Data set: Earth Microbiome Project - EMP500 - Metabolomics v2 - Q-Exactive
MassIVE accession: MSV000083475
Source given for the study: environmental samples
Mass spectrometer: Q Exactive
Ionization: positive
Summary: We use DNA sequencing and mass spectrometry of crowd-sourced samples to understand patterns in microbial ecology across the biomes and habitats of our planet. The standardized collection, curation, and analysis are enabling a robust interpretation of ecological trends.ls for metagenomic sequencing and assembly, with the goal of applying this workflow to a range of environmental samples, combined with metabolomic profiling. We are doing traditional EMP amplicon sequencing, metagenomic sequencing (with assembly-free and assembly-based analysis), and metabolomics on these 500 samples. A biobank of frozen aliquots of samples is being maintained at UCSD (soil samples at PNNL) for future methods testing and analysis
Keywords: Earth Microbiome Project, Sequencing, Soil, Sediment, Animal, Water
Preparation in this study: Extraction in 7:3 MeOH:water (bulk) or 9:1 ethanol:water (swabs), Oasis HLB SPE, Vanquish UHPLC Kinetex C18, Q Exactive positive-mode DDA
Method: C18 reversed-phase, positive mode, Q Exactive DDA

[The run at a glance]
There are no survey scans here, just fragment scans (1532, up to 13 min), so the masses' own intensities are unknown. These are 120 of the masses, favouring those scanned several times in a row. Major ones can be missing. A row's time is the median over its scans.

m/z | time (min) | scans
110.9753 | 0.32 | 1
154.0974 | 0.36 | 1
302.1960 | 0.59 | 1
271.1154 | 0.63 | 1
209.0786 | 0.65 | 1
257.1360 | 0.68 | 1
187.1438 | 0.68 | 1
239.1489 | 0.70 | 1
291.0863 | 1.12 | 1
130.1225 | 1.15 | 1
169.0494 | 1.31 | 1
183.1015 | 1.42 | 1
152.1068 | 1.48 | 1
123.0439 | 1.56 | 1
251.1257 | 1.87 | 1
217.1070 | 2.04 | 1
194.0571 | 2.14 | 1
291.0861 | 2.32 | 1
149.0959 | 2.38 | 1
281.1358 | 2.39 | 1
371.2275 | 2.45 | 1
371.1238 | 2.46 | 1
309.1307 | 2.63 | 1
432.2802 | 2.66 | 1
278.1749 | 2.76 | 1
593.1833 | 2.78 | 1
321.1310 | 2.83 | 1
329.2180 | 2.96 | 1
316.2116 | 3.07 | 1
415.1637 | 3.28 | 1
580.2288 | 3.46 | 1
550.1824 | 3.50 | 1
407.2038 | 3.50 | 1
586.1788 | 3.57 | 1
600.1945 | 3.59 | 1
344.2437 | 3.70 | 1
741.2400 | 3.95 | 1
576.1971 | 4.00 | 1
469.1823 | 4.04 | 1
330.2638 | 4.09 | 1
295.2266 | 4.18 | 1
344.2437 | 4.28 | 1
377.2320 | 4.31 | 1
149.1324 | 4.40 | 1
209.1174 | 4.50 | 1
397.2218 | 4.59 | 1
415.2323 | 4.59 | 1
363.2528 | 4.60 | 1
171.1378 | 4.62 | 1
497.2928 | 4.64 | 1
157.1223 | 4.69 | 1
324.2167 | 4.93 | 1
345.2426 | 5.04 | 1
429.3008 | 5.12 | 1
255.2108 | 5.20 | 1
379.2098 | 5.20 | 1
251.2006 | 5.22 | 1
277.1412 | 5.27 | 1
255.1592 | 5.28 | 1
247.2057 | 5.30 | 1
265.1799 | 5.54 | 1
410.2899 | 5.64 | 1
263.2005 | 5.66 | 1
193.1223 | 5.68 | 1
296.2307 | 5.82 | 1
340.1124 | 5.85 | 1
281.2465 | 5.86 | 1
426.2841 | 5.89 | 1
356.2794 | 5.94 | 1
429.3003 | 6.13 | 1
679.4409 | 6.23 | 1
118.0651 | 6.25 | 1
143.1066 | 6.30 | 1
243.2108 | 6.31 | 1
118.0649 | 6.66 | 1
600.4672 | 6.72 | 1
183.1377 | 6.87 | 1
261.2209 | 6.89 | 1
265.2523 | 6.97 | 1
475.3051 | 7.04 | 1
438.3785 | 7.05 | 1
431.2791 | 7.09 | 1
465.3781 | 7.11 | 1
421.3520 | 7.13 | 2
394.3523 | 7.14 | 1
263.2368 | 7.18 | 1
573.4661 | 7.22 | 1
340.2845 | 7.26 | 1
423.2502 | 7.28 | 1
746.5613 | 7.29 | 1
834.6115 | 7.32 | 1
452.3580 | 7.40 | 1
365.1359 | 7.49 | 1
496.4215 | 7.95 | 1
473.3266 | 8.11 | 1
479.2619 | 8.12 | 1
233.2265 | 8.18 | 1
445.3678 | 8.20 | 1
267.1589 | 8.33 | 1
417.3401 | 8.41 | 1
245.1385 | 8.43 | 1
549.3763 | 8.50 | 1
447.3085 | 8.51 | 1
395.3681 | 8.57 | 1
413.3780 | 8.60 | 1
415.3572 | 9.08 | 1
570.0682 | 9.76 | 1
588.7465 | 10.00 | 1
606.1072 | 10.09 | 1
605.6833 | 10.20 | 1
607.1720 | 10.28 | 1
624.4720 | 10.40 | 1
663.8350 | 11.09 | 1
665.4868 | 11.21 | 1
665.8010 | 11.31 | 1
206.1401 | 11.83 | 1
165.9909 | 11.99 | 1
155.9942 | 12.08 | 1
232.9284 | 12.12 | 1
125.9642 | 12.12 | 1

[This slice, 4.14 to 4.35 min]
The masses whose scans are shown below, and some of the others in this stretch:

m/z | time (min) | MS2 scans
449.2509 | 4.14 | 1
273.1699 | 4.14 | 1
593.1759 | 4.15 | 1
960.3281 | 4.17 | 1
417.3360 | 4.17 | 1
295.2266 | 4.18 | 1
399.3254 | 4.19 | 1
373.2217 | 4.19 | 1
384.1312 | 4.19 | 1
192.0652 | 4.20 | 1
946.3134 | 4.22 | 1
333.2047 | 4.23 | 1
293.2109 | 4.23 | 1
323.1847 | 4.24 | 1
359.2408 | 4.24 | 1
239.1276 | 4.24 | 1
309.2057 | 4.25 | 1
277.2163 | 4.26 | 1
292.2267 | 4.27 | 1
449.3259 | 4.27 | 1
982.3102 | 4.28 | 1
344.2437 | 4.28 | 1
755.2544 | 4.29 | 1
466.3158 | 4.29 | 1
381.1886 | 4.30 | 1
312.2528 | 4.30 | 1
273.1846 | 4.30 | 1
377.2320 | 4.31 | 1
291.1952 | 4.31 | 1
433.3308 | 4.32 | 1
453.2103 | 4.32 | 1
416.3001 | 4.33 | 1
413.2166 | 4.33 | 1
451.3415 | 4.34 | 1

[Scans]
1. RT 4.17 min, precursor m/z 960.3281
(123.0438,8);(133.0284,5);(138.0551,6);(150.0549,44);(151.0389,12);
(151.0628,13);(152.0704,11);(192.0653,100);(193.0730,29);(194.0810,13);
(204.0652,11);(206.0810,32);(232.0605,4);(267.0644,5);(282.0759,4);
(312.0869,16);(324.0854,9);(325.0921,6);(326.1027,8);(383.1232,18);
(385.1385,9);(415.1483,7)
By mass alone: 152.0704 C8H10NO2+, 138.0551 C7H8NO2+, 123.0438 C7H7O2+.

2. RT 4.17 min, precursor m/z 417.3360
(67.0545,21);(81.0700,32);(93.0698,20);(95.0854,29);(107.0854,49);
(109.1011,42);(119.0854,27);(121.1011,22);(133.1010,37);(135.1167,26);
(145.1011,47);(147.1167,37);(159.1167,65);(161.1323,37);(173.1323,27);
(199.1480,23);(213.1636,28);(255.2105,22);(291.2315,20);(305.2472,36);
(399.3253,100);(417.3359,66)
Likely formula C27H48O5 ([M+H-2H2O]+, ion C27H45O3+). Confidence 0.87.
Fragment ions: m/z 67.0545 C5H7+; m/z 81.0700 C6H9+; m/z 93.0698 C7H9+; m/z 95.0854 C7H11+; m/z 107.0854 C8H11+; m/z 109.1011 C8H13+; m/z 119.0854 C9H11+; m/z 133.1010 C10H13+; m/z 135.1167 C10H15+; m/z 145.1011 C11H13+; m/z 147.1167 C11H15+; m/z 159.1167 C12H15+; m/z 161.1323 C12H17+; m/z 173.1323 C13H17+; m/z 199.1480 C15H19+; m/z 213.1636 C16H21+; m/z 255.2105 C19H27+; m/z 291.2315 C19H31O2+; m/z 305.2472 C20H33O2+; m/z 399.3253 C27H43O2+ loss of H2O; m/z 417.3359 C27H45O3+ precursor
Possible structures for C27H48O5 [M+H-2H2O]+ (probability): 0.06 CC(CO)CC(O)CC(C)C1CCC2C3C(O)CC4CC(O)CCC4(C)C3CC(O)C12C; 0.05 Latimerol, CC(CCCC(CO)CO)C1CCC2C3C(O)CC4CC(O)CCC4(C)C3CC(O)C12C; 0.04 5beta-Bufol, CC(CCCC(C)(O)CO)C1CCC2C3C(O)CC4CC(O)CCC4(C)C3CC(O)C12C; 0.85 not listed

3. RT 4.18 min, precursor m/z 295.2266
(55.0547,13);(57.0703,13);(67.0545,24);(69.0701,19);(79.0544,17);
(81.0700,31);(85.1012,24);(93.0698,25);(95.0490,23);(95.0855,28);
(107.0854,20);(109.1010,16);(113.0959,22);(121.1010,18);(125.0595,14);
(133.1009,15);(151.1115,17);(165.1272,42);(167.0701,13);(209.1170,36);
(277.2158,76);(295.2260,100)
Ion formula C18H31O3+; adduct and structure open. Confidence 1.00.
Fragment ions: m/z 55.0547 C4H7+; m/z 57.0703 C4H9+; m/z 67.0545 C5H7+; m/z 69.0701 C5H9+; m/z 79.0544 C6H7+; m/z 81.0700 C6H9+; m/z 85.1012 C6H13+; m/z 93.0698 C7H9+; m/z 95.0490 C6H7O+; m/z 95.0855 C7H11+; m/z 107.0854 C8H11+; m/z 109.1010 C8H13+; m/z 113.0959 C7H13O+; m/z 125.0595 C7H9O2+; m/z 133.1009 C10H13+; m/z 151.1115 C10H15O+; m/z 165.1272 C11H17O+; m/z 167.0701 C9H11O3+; m/z 209.1170 C12H17O3+ loss of C6H14; m/z 277.2158 C18H29O2+ loss of H2O; m/z 295.2260 C18H31O3+ precursor

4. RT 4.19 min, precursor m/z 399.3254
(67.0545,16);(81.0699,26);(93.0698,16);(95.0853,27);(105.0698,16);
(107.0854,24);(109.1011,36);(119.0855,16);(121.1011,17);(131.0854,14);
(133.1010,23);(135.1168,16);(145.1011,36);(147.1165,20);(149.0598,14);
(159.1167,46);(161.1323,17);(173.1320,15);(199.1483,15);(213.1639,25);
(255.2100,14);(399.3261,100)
Ion formula C27H43O2+; adduct and structure open. Confidence 1.00.
Fragment ions: m/z 67.0545 C5H7+; m/z 81.0699 C6H9+; m/z 93.0698 C7H9+; m/z 95.0853 C7H11+; m/z 105.0698 C8H9+; m/z 107.0854 C8H11+; m/z 109.1011 C8H13+; m/z 119.0855 C9H11+; m/z 131.0854 C10H11+; m/z 133.1010 C10H13+; m/z 135.1168 C10H15+; m/z 145.1011 C11H13+; m/z 147.1165 C11H15+; m/z 149.0598 C9H9O2+; m/z 159.1167 C12H15+; m/z 161.1323 C12H17+; m/z 173.1320 C13H17+; m/z 199.1483 C15H19+; m/z 213.1639 C16H21+; m/z 255.2100 C19H27+; m/z 399.3261 C27H43O2+ precursor

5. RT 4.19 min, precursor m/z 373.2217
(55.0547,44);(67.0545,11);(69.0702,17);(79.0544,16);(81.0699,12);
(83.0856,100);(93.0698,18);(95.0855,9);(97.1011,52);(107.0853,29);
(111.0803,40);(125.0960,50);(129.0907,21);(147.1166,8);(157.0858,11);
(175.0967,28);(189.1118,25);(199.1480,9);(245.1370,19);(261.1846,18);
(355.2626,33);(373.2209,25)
Ion formula probably C19H33O7+. A better scan would help confirm this. Confidence 0.84.
Fragment ions: m/z 55.0547 C4H7+; m/z 67.0545 C5H7+; m/z 69.0702 C5H9+; m/z 79.0544 C6H7+; m/z 81.0699 C6H9+; m/z 83.0856 C6H11+; m/z 93.0698 C7H9+; m/z 95.0855 C7H11+; m/z 97.1011 C7H13+; m/z 107.0853 C8H11+; m/z 111.0803 C7H11O+; m/z 125.0960 C8H13O+; m/z 129.0907 C7H13O2+; m/z 147.1166 C11H15+; m/z 157.0858 C8H13O3+; m/z 175.0967 C8H15O4+; m/z 189.1118 C9H17O4+; m/z 199.1480 C15H19+; m/z 261.1846 C17H25O2+; m/z 373.2209 C19H33O7+ precursor

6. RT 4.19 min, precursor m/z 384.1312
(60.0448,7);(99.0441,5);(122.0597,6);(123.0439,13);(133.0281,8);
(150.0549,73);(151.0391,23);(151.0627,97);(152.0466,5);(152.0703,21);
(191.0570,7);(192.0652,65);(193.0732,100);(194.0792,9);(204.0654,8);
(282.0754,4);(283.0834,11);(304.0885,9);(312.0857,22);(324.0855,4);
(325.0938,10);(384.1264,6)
By mass alone: 152.0703 C8H10NO2+, 123.0439 C7H7O2+, 122.0597 C7H8NO+, 99.0441 C5H7O2+, 60.0448 C2H6NO+.

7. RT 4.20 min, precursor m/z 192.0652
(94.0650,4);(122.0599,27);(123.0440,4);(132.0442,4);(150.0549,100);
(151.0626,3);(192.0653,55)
Ion formula C10H10NO3+; adduct and structure open. Confidence 0.99.
Fragment ions: m/z 94.0650 C6H8N+ loss of C4H2O3; m/z 122.0599 C7H8NO+ loss of C3H2O2; m/z 150.0549 C8H8NO2+ loss of C2H2O; m/z 192.0653 C10H10NO3+ precursor

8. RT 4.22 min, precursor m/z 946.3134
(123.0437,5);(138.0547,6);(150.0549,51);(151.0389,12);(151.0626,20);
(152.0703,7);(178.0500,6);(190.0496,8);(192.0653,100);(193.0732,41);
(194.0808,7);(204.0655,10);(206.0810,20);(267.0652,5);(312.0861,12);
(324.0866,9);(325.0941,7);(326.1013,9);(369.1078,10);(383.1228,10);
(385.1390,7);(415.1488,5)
Ion formula probably C48H52NO19+. Confidence 0.52.
Fragment ions: m/z 123.0437 C7H7O2+; m/z 138.0547 C7H8NO2+; m/z 150.0549 C8H8NO2+; m/z 151.0389 C8H7O3+; m/z 151.0626 C8H9NO2+•; m/z 152.0703 C8H10NO2+; m/z 178.0500 C9H8NO3+; m/z 190.0496 C10H8NO3+; m/z 192.0653 C10H10NO3+; m/z 193.0732 C10H11NO3+•; m/z 194.0808 C10H12NO3+; m/z 204.0655 C11H10NO3+; m/z 206.0810 C11H12NO3+; m/z 267.0652 C16H11O4+; m/z 312.0861 C17H14NO5+; m/z 324.0866 C18H14NO5+; m/z 326.1013 C18H16NO5+; m/z 415.1488 C33H19+
Possible structures for C48H51NO19 [M+H]+ (probability): 0.21 CC(=O)OCC12C(OC(C)=O)C(OC(C)=O)C3C(OC(=O)c4ccccc4)C14OC3(C)COC(=O)c1cnccc1C(C)C(C)(O)C(=O)OC(C(OC(=O)c1ccccc1)C2OC(C)=O)C4(C)O; 0.79 not listed

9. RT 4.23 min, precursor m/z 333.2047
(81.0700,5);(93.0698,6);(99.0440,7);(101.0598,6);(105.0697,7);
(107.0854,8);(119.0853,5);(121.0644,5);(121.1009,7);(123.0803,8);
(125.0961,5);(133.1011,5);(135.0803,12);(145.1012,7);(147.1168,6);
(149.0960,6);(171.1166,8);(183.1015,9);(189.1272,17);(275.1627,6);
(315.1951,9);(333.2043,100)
Ion formula probably C20H29O4+. A better scan would help confirm this. Confidence 0.69.
Fragment ions: m/z 81.0700 C6H9+; m/z 93.0698 C7H9+; m/z 99.0440 C5H7O2+; m/z 101.0598 C5H9O2+; m/z 105.0697 C8H9+; m/z 107.0854 C8H11+; m/z 119.0853 C9H11+; m/z 121.0644 C8H9O+; m/z 123.0803 C8H11O+; m/z 125.0961 C8H13O+; m/z 133.1011 C10H13+; m/z 135.0803 C9H11O+; m/z 145.1012 C11H13+; m/z 147.1168 C11H15+; m/z 149.0960 C10H13O+; m/z 171.1166 C13H15+; m/z 183.1015 C10H15O3+; m/z 189.1272 C13H17O+; m/z 315.1951 C20H27O3+ loss of H2O; m/z 333.2043 C20H29O4+ precursor

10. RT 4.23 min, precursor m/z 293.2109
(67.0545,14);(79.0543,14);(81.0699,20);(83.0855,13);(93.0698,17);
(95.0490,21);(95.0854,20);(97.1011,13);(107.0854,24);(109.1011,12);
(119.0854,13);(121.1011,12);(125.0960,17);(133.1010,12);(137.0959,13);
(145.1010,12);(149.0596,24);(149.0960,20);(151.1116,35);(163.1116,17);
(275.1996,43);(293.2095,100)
Ion formula C18H29O3+; adduct and structure open. Confidence 1.00.
Fragment ions: m/z 67.0545 C5H7+; m/z 79.0543 C6H7+; m/z 81.0699 C6H9+; m/z 83.0855 C6H11+; m/z 93.0698 C7H9+; m/z 95.0490 C6H7O+; m/z 95.0854 C7H11+; m/z 97.1011 C7H13+; m/z 107.0854 C8H11+; m/z 109.1011 C8H13+; m/z 119.0854 C9H11+; m/z 125.0960 C8H13O+; m/z 133.1010 C10H13+; m/z 137.0959 C9H13O+; m/z 145.1010 C11H13+; m/z 149.0596 C9H9O2+; m/z 149.0960 C10H13O+; m/z 151.1116 C10H15O+; m/z 163.1116 C11H15O+; m/z 275.1996 C18H27O2+ loss of H2O; m/z 293.2095 C18H29O3+ precursor

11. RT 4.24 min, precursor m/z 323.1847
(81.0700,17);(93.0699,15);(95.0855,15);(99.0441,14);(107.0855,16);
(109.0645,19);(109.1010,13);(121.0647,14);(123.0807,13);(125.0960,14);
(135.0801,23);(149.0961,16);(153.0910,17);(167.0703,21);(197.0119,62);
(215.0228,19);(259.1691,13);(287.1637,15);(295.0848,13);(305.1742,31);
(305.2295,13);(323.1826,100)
Neutral losses: H2O to 305.1742, 2 H2O to 287.1637, CH2O2 + H2O to 259.1691. By mass alone: 149.0961 C10H13O+, 135.0801 C9H11O+, 125.0960 C8H13O+, 123.0807 C8H11O+, 121.0647 C8H9O+, 109.1010 C8H13+, 109.0645 C7H9O+, 107.0855 C8H11+, 99.0441 C5H7O2+, 95.0855 C7H11+, 93.0699 C7H9+, 81.0700 C6H9+.

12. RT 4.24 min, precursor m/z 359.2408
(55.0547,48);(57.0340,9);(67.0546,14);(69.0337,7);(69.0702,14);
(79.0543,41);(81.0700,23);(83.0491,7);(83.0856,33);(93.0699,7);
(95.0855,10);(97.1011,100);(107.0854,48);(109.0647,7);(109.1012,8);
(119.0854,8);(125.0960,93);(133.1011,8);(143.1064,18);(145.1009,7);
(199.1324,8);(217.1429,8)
By mass alone: 145.1009 C11H13+, 143.1064 C8H15O2+, 133.1011 C10H13+, 125.0960 C8H13O+, 119.0854 C9H11+, 109.1012 C8H13+, 109.0647 C7H9O+, 107.0854 C8H11+, 97.1011 C7H13+, 95.0855 C7H11+, 93.0699 C7H9+, 83.0856 C6H11+, 83.0491 C5H7O+, 81.0700 C6H9+, 79.0543 C6H7+, 69.0702 C5H9+, 69.0337 C4H5O+, 67.0546 C5H7+, 57.0340 C3H5O+, 55.0547 C4H7+.

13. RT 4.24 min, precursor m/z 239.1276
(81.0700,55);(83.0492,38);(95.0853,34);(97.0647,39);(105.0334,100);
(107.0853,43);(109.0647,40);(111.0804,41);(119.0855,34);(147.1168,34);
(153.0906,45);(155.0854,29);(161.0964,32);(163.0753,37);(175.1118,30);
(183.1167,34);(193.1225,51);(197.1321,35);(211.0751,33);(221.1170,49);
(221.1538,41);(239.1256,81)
Likely formula C13H18O4 ([M+H]+, ion C13H19O4+). Confidence 0.70.
Fragment ions: m/z 81.0700 C6H9+; m/z 83.0492 C5H7O+; m/z 95.0853 C7H11+; m/z 97.0647 C6H9O+; m/z 105.0334 C7H5O+; m/z 107.0853 C8H11+; m/z 109.0647 C7H9O+; m/z 111.0804 C7H11O+; m/z 119.0855 C9H11+; m/z 147.1168 C11H15+ loss of C2H4O4; m/z 153.0906 C9H13O2+ loss of C4H6O2; m/z 155.0854 C12H11+; m/z 161.0964 C11H13O+ loss of C2H6O3; m/z 163.0753 C10H11O2+ loss of C3H8O2; m/z 175.1118 C12H15O+ loss of CH2O2 + H2O; m/z 193.1225 C12H17O2+ loss of CH2O2; m/z 221.1170 C13H17O3+ loss of H2O; m/z 239.1256 C13H19O4+ precursor

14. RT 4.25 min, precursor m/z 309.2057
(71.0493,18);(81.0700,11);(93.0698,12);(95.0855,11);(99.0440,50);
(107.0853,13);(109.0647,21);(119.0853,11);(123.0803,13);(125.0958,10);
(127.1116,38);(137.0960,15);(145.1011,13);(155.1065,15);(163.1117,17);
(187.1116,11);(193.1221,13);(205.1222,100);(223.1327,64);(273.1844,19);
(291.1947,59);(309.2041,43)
Ion formula C18H29O4+; adduct and structure open. Confidence 0.99.
Fragment ions: m/z 71.0493 C4H7O+; m/z 81.0700 C6H9+; m/z 93.0698 C7H9+; m/z 95.0855 C7H11+; m/z 99.0440 C5H7O2+; m/z 107.0853 C8H11+; m/z 109.0647 C7H9O+; m/z 119.0853 C9H11+; m/z 123.0803 C8H11O+; m/z 125.0958 C8H13O+; m/z 127.1116 C8H15O+; m/z 137.0960 C9H13O+; m/z 145.1011 C11H13+; m/z 155.1065 C9H15O2+; m/z 163.1117 C11H15O+; m/z 193.1221 C12H17O2+; m/z 205.1222 C13H17O2+; m/z 223.1327 C13H19O3+ loss of C5H10O; m/z 273.1844 C18H25O2+ loss of 2 H2O; m/z 291.1947 C18H27O3+ loss of H2O; m/z 309.2041 C18H29O4+ precursor

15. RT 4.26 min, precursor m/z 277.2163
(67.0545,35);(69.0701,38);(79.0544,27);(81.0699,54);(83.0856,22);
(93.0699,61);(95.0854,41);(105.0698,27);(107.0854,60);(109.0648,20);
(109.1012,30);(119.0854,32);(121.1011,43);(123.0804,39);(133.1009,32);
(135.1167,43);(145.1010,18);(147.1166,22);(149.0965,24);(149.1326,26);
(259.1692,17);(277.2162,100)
Ion formula C18H29O2+; adduct and structure open. Confidence 1.00.
Fragment ions: m/z 67.0545 C5H7+; m/z 69.0701 C5H9+; m/z 79.0544 C6H7+; m/z 81.0699 C6H9+; m/z 83.0856 C6H11+; m/z 93.0699 C7H9+; m/z 95.0854 C7H11+; m/z 105.0698 C8H9+; m/z 107.0854 C8H11+; m/z 109.0648 C7H9O+; m/z 109.1012 C8H13+; m/z 119.0854 C9H11+; m/z 123.0804 C8H11O+; m/z 133.1009 C10H13+; m/z 135.1167 C10H15+; m/z 145.1010 C11H13+; m/z 147.1166 C11H15+; m/z 149.0965 C10H13O+; m/z 149.1326 C11H17+; m/z 277.2162 C18H29O2+ precursor

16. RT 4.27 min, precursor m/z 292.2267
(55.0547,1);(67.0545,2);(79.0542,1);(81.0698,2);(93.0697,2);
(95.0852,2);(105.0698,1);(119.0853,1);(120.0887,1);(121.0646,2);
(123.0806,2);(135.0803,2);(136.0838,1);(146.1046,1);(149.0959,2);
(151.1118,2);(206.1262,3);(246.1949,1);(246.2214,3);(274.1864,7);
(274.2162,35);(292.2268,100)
Likely formula C18H29NO2 ([M+H]+, ion C18H30NO2+). Confidence 0.76.
Fragment ions: m/z 67.0545 C5H7+; m/z 79.0542 C6H7+; m/z 81.0698 C6H9+; m/z 93.0697 C7H9+; m/z 95.0852 C7H11+; m/z 119.0853 C9H11+; m/z 121.0646 C8H9O+; m/z 123.0806 C8H11O+; m/z 135.0803 C9H11O+; m/z 149.0959 C10H13O+; m/z 151.1118 C10H15O+; m/z 246.2214 C17H28N+ loss of CH2O2; m/z 274.2162 C18H28NO+ loss of H2O; m/z 292.2268 C18H30NO2+ precursor

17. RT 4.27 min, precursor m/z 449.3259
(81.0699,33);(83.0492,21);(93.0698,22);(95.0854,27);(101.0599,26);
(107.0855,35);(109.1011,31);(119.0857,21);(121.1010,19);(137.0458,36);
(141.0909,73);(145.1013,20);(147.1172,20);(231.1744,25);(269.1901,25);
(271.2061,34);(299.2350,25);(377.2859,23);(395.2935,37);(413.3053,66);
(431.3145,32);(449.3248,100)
Ion formula C27H45O5+; adduct and structure open. Confidence 0.99. Class: Steroids and steroid derivatives.
Fragment ions: m/z 81.0699 C6H9+; m/z 83.0492 C5H7O+; m/z 93.0698 C7H9+; m/z 95.0854 C7H11+; m/z 101.0599 C5H9O2+; m/z 107.0855 C8H11+; m/z 109.1011 C8H13+; m/z 119.0857 C9H11+; m/z 141.0909 C8H13O2+; m/z 145.1013 C11H13+; m/z 147.1172 C11H15+; m/z 231.1744 C16H23O+; m/z 271.2061 C19H27O+; m/z 395.2935 C27H39O2+ loss of 3 H2O; m/z 413.3053 C27H41O3+ loss of 2 H2O; m/z 431.3145 C27H43O4+ loss of H2O; m/z 449.3248 C27H45O5+ precursor

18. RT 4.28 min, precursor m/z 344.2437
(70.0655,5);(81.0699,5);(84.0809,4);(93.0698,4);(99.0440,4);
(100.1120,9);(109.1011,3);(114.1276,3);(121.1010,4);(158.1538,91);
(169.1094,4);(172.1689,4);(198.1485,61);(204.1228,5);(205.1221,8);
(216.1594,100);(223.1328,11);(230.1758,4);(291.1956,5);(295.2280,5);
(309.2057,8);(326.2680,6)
Ion formula probably C18H34NO5+. A better scan would help confirm this. Confidence 0.90.
Fragment ions: m/z 81.0699 C6H9+; m/z 99.0440 C5H7O2+; m/z 158.1538 C9H20NO+; m/z 198.1485 C11H20NO2+; m/z 204.1228 C9H18NO4+; m/z 216.1594 C11H22NO3+; m/z 291.1956 C18H27O3+ loss of 2 H2O + NH3; m/z 309.2057 C18H29O4+ loss of H2O + NH3

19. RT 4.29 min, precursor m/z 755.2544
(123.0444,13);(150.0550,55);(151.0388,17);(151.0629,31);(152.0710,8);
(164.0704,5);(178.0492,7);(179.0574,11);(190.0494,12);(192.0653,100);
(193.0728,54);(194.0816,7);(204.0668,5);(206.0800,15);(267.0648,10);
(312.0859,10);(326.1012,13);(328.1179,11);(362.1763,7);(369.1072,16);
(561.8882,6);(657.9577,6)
By mass alone: 152.0710 C8H10NO2+, 123.0444 C7H7O2+.

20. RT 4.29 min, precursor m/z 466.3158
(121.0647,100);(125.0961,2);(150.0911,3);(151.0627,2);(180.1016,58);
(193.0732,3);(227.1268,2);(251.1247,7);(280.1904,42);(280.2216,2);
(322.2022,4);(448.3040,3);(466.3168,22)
Ion formula probably C26H44NO6+. Confidence 0.51.
Fragment ions: m/z 121.0647 C8H9O+; m/z 180.1016 C10H14NO2+; m/z 280.1904 C16H26NO3+; m/z 466.3168 C26H44NO6+ precursor

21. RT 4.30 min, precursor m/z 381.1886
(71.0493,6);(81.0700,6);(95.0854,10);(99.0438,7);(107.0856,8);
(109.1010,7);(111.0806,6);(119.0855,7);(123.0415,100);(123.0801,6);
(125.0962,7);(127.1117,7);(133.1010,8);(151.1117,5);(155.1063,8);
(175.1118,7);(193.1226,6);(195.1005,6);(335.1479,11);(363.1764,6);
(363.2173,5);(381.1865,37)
Ion formula probably C18H30NaO7+. The call may need more than this one scan. Confidence 0.56.
Fragment ions: m/z 71.0493 C4H7O+; m/z 81.0700 C6H9+; m/z 95.0854 C7H11+; m/z 99.0438 C5H7O2+; m/z 107.0856 C8H11+; m/z 109.1010 C8H13+; m/z 111.0806 C7H11O+; m/z 119.0855 C9H11+; m/z 123.0415 C5H8NaO2+; m/z 123.0801 C8H11O+; m/z 125.0962 C8H13O+; m/z 127.1117 C8H15O+; m/z 133.1010 C10H13+; m/z 151.1117 C10H15O+; m/z 155.1063 C9H15O2+; m/z 175.1118 C12H15O+; m/z 193.1226 C12H17O2+; m/z 363.1764 C18H28NaO6+ loss of H2O; m/z 381.1865 C18H30NaO7+ precursor

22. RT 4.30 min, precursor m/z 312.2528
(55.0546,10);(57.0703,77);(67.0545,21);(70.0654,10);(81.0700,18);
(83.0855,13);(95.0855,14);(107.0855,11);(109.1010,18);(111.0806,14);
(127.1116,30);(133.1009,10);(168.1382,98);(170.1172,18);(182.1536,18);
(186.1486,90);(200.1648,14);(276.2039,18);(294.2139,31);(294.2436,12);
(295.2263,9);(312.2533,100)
Ion formula C18H34NO3+; adduct and structure open. Confidence 0.97.
Fragment ions: m/z 55.0546 C4H7+; m/z 57.0703 C4H9+; m/z 67.0545 C5H7+; m/z 70.0654 C4H8N+; m/z 81.0700 C6H9+; m/z 83.0855 C6H11+; m/z 95.0855 C7H11+; m/z 107.0855 C8H11+; m/z 109.1010 C8H13+; m/z 111.0806 C7H11O+; m/z 127.1116 C8H15O+; m/z 133.1009 C10H13+; m/z 168.1382 C10H18NO+; m/z 170.1172 C9H16NO2+; m/z 182.1536 C11H20NO+; m/z 186.1486 C10H20NO2+; m/z 200.1648 C11H22NO2+; m/z 294.2436 C18H32NO2+ loss of H2O; m/z 295.2263 C18H31O3+ loss of NH3; m/z 312.2533 C18H34NO3+ precursor

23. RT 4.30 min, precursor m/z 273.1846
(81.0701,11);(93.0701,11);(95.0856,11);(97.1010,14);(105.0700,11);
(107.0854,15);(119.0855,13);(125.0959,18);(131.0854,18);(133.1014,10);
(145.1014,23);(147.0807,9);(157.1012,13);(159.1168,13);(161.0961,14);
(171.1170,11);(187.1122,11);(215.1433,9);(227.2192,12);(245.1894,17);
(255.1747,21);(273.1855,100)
Ion formula C18H25O2+; adduct and structure open. Confidence 1.00.
Fragment ions: m/z 81.0701 C6H9+; m/z 93.0701 C7H9+; m/z 95.0856 C7H11+; m/z 97.1010 C7H13+; m/z 105.0700 C8H9+; m/z 107.0854 C8H11+; m/z 119.0855 C9H11+; m/z 125.0959 C8H13O+; m/z 131.0854 C10H11+; m/z 133.1014 C10H13+; m/z 145.1014 C11H13+; m/z 147.0807 C10H11O+; m/z 157.1012 C12H13+; m/z 159.1168 C12H15+; m/z 161.0961 C11H13O+; m/z 171.1170 C13H15+; m/z 187.1122 C13H15O+ loss of C5H10O; m/z 215.1433 C15H19O+ loss of C3H6O; m/z 245.1894 C17H25O+ loss of CO; m/z 255.1747 C18H23O+ loss of H2O; m/z 273.1855 C18H25O2+ precursor

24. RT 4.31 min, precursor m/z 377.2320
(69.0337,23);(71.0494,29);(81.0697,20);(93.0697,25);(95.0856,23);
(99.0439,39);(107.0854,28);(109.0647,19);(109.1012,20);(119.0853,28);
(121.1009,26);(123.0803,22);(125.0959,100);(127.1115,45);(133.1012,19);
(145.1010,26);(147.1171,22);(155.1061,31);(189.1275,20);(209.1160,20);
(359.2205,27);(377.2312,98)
Ion formula probably C22H33O5+. Confidence 0.84.
Fragment ions: m/z 69.0337 C4H5O+; m/z 71.0494 C4H7O+; m/z 81.0697 C6H9+; m/z 93.0697 C7H9+; m/z 95.0856 C7H11+; m/z 99.0439 C5H7O2+; m/z 107.0854 C8H11+; m/z 109.0647 C7H9O+; m/z 109.1012 C8H13+; m/z 119.0853 C9H11+; m/z 123.0803 C8H11O+; m/z 125.0959 C8H13O+; m/z 127.1115 C8H15O+; m/z 133.1012 C10H13+; m/z 145.1010 C11H13+; m/z 147.1171 C11H15+; m/z 155.1061 C9H15O2+; m/z 189.1275 C13H17O+; m/z 359.2205 C22H31O4+ loss of H2O; m/z 377.2312 C22H33O5+ precursor

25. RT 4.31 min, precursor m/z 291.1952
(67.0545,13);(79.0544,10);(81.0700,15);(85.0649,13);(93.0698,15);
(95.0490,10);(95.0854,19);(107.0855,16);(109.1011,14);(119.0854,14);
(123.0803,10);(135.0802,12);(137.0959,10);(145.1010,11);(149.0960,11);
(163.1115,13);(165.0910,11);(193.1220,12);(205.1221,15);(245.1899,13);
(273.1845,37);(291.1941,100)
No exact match. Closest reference: FA 18:4 ([M+H]+ 277.2162), shifted by +13.9793 (+O -H2). So [M+H]+ of C18H26O3. The scaffold is a hypothesis.
Fragment ions: m/z 67.0545 C5H7+; m/z 79.0544 C6H7+; m/z 81.0700 C6H9+; m/z 85.0649 C5H9O+; m/z 93.0698 C7H9+; m/z 95.0490 C6H7O+; m/z 95.0854 C7H11+; m/z 107.0855 C8H11+; m/z 109.1011 C8H13+; m/z 119.0854 C9H11+; m/z 123.0803 C8H11O+; m/z 135.0802 C9H11O+; m/z 137.0959 C9H13O+; m/z 145.1010 C11H13+; m/z 149.0960 C10H13O+; m/z 163.1115 C11H15O+; m/z 165.0910 C10H13O2+; m/z 193.1220 C12H17O2+ loss of C6H10O; m/z 273.1845 C18H25O2+ loss of H2O; m/z 291.1941 C18H27O3+ precursor

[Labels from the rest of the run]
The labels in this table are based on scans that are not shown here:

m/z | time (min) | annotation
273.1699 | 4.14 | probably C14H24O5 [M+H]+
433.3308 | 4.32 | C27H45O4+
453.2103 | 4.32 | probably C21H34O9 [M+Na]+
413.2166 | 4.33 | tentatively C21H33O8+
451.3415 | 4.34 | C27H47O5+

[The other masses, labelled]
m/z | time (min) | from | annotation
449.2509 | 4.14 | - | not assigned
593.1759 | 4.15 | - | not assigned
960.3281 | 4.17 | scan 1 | not assigned
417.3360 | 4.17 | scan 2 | probably C27H48O5 [M+H-2H2O]+
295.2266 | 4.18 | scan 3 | C18H31O3+
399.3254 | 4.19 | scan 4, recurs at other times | C27H43O2+ (perhaps background, or a peak's tail)
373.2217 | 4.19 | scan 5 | tentatively C19H33O7+
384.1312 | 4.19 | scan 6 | not assigned
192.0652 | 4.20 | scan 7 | C10H10NO3+
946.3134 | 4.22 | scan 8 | tentatively C48H52NO19+
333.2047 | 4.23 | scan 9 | tentatively C20H29O4+
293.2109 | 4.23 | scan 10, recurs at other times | C18H29O3+ (perhaps background, or a peak's tail)
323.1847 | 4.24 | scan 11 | not assigned
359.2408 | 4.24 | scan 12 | not assigned
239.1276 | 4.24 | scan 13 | probably C13H18O4 [M+H]+
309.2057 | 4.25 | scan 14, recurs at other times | C18H29O4+ (perhaps background, or a peak's tail)
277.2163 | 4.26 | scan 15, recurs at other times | C18H29O2+ (perhaps background, or a peak's tail)
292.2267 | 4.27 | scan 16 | probably C18H29NO2 [M+H]+
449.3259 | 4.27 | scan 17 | C27H45O5+
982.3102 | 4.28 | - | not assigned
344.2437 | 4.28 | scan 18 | tentatively C18H34NO5+
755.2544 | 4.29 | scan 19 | not assigned
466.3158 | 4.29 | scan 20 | tentatively C26H44NO6+
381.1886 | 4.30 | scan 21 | tentatively C18H30NaO7+
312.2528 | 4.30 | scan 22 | C18H34NO3+
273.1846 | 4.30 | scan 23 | C18H25O2+
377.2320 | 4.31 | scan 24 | tentatively C22H33O5+
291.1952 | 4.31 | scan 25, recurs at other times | probably C18H26O3 [M+H]+ (perhaps background, or a peak's tail)
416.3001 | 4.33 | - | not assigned